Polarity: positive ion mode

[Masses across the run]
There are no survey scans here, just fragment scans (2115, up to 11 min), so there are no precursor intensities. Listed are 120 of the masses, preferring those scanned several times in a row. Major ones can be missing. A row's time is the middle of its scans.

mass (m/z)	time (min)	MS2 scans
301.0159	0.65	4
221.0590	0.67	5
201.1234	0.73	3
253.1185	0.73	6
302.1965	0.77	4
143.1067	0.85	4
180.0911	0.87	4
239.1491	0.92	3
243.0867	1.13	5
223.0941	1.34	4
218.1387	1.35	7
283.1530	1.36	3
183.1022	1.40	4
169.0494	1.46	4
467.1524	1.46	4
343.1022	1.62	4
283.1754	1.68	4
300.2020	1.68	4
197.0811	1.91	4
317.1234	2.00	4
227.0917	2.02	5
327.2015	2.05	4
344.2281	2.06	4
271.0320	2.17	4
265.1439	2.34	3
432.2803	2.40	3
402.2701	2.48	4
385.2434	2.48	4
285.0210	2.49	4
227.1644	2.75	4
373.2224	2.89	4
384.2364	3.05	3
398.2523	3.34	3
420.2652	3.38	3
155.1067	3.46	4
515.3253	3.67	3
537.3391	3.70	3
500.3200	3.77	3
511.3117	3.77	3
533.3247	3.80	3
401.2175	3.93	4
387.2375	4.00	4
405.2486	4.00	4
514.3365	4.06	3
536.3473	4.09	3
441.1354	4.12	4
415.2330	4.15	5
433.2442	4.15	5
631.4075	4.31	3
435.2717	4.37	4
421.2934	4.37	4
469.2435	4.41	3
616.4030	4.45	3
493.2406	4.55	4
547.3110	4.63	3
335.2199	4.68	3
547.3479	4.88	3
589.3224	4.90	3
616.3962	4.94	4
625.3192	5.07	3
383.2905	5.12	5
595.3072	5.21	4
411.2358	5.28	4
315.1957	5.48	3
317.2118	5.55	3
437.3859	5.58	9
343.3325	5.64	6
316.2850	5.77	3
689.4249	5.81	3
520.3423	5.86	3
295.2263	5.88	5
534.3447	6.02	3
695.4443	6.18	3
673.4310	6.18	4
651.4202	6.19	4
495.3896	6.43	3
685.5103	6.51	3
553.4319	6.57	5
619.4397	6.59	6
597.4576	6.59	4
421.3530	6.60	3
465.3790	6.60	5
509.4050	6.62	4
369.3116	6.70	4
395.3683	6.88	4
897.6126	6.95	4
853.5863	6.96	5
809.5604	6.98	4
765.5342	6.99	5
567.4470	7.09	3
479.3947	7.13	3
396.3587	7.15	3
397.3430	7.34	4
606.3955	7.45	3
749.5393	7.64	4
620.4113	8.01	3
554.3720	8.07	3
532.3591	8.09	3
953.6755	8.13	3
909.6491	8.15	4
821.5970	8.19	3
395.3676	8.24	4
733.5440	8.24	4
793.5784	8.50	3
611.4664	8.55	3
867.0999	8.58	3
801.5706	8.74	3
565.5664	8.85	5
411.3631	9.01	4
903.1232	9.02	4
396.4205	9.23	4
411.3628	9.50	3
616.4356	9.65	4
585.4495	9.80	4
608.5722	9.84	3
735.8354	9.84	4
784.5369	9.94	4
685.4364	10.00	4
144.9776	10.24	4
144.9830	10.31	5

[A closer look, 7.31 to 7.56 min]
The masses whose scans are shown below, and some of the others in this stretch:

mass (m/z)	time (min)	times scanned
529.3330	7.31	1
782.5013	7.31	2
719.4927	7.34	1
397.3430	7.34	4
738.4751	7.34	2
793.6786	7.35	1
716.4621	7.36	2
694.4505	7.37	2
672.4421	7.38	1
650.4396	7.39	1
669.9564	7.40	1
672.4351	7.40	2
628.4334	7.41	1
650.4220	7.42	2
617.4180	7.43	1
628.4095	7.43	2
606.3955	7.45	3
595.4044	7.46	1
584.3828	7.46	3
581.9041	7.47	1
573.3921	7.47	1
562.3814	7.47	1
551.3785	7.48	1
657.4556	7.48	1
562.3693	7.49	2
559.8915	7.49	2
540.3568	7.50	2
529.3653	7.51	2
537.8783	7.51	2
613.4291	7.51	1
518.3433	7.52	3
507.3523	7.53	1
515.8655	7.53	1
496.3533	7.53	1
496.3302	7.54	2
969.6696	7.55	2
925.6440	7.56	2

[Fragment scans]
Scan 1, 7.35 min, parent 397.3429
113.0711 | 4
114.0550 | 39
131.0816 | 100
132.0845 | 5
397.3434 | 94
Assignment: C23H45N2O3+; most likely C23H44N2O3 as [M+H]+. No structure assigned. Estimated probability 0.79.
Peak assignments:
  113.0711 = C5H9N2O+
  114.0550 = C5H8NO2+
  131.0816 = C5H11N2O2+
  397.3434 = precursor
Possible structures for C23H44N2O3 [M+H]+ (probability):
  CCCCCCCCCCCCCCCCCC(=O)NCCN1CCOC1=O (in silico): 0.16
  something else: 0.84

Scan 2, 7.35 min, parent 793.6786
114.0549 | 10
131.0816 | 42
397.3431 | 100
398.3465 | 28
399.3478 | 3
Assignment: Appears at about the same time as scan 1, and the two masses fit one molecule, C23H44N2O3, as [M+H]+ there and [2M+H]+ here. So this ion is probably C46H89N4O6+.
Peak assignments:
  114.0549 = C5H8NO2+
  131.0816 = C5H11N2O2+
  397.3431 = C23H45N2O3+

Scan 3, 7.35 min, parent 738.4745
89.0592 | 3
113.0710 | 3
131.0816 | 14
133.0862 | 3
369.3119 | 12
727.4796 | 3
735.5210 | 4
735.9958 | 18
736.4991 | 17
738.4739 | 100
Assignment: By mass alone: 131.0816 C5H11N2O2+, 113.0710 C5H9N2O+, 89.0592 C4H9O2+. Formula: undetermined. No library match.

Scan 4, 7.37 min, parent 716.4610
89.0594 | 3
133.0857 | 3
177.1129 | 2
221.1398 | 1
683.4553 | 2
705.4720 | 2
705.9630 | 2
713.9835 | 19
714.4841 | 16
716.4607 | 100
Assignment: Ion formula probably C34H70NO12S+. A better scan would help confirm this.

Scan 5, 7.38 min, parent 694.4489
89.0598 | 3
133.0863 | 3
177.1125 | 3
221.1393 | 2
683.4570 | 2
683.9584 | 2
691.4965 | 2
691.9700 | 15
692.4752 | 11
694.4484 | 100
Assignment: By mass alone: 89.0598 C4H9O2+. Formula: undetermined. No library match.

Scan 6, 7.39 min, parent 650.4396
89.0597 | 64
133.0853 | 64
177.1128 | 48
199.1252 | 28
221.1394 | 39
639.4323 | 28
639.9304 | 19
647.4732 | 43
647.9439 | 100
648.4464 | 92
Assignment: Ion formula probably C33H65NO9P+. A better scan would help confirm this.

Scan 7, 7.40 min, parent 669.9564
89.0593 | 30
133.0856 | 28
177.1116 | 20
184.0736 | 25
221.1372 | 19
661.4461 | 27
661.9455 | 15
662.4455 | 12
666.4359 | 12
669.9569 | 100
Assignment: By mass alone: 89.0593 C4H9O2+. Formula: undetermined. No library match.

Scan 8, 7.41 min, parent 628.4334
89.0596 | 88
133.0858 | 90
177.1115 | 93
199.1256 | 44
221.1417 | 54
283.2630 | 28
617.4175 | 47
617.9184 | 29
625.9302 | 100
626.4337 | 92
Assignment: Ion formula probably C34H63NO7P+. The call may need more than this one scan. Estimated probability 0.63.
Peak assignments:
  221.1417 = C13H19NO2+•
  283.2630 = C18H35O2+

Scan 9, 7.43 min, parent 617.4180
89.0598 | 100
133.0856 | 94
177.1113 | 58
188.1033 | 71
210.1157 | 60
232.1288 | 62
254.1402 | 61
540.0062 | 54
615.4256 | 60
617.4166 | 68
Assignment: By mass alone: 89.0598 C4H9O2+. Formula: undetermined. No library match.

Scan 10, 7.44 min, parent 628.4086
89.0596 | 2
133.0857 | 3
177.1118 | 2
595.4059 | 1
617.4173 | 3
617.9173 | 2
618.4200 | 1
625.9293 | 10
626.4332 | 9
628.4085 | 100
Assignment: Ion formula probably C30H62NO10S+. A better scan would help confirm this.

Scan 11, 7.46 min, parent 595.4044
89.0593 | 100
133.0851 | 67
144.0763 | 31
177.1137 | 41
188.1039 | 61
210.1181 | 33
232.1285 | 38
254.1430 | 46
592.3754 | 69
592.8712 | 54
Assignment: By mass alone: 144.0763 C5H10N3O2+, 89.0593 C4H9O2+. Formula: undetermined. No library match.

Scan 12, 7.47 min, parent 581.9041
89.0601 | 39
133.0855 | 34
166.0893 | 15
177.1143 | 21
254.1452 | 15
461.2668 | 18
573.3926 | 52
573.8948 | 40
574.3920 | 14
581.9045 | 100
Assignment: By mass alone: 89.0601 C4H9O2+. Formula: undetermined. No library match.

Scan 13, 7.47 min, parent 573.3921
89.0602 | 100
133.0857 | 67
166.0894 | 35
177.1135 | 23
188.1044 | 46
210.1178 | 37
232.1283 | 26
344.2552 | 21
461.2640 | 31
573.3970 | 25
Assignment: Formula: undetermined. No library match.

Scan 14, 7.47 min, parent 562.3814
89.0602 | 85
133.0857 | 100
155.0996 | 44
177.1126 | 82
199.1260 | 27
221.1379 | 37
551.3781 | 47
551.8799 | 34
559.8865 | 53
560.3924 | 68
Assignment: Formula: undetermined. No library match.

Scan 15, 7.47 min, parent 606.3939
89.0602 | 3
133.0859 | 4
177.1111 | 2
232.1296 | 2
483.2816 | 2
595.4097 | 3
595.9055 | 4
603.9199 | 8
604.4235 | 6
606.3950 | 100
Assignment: Formula: undetermined. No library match.

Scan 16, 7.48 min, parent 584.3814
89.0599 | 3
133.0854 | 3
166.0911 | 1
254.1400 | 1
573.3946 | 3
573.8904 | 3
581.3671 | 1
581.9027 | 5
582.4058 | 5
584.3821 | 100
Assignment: By mass alone: 89.0599 C4H9O2+. Formula: undetermined. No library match.

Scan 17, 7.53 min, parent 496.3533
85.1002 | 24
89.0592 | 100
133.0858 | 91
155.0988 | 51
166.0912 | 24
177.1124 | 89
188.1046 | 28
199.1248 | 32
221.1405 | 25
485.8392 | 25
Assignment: By mass alone: 89.0592 C4H9O2+. Formula: undetermined. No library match.

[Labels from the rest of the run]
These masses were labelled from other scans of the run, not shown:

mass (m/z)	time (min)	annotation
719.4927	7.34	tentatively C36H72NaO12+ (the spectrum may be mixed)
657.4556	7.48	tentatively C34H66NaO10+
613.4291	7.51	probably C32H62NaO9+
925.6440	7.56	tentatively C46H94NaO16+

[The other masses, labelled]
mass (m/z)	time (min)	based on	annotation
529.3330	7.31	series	probably a PEG-type polymer or detergent, one of a series with steps of C2H4O
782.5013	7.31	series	probably a PEG-type polymer or detergent, one of a series with steps of C2H4O
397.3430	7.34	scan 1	probably C23H44N2O3 [M+H]+
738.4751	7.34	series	probably a PEG-type polymer or detergent, one of a series with steps of C2H4O
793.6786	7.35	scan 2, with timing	probably [2M+H]+ of the molecule that gives 397.3430 (C23H44N2O3)
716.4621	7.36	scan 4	tentatively C34H70NO12S+, in a PEG-type series, so probably a contaminant
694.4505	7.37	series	probably a PEG-type polymer or detergent, one of a series with steps of C2H4O
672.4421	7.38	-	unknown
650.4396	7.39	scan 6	tentatively C33H65NO9P+
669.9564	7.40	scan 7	unknown
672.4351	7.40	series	probably a PEG-type polymer or detergent, one of a series with steps of C2H4O
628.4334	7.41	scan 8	tentatively C34H63NO7P+
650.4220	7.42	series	probably a PEG-type polymer or detergent, one of a series with steps of C2H4O
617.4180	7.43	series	probably a PEG-type polymer or detergent, one of a series with steps of C2H4O
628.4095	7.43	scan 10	tentatively C30H62NO10S+, in a PEG-type series, so probably a contaminant
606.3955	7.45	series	probably a PEG-type polymer or detergent, one of a series with steps of C2H4O
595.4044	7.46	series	probably a PEG-type polymer or detergent, one of a series with steps of C2H4O
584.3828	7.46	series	probably a PEG-type polymer or detergent, one of a series with steps of C2H4O
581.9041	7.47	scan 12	unknown
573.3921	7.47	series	probably a PEG-type polymer or detergent, one of a series with steps of C2H4O
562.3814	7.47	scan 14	unknown
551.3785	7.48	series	probably a PEG-type polymer or detergent, one of a series with steps of C2H4O
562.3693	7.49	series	probably a PEG-type polymer or detergent, one of a series with steps of C2H4O
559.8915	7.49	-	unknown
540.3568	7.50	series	probably a PEG-type polymer or detergent, one of a series with steps of C2H4O
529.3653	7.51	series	probably a PEG-type polymer or detergent, one of a series with steps of C2H4O
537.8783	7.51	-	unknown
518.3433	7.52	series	probably a PEG-type polymer or detergent, one of a series with steps of C2H4O
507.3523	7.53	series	probably a PEG-type polymer or detergent, one of a series with steps of C2H4O
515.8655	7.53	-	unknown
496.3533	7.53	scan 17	unknown
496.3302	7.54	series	probably a PEG-type polymer or detergent, one of a series with steps of C2H4O
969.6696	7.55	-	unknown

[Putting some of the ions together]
- At 7.34 min, 2 masses probably come from one molecule, C23H44N2O3: 397.3430 [M+H]+ and 793.6786 [2M+H]+.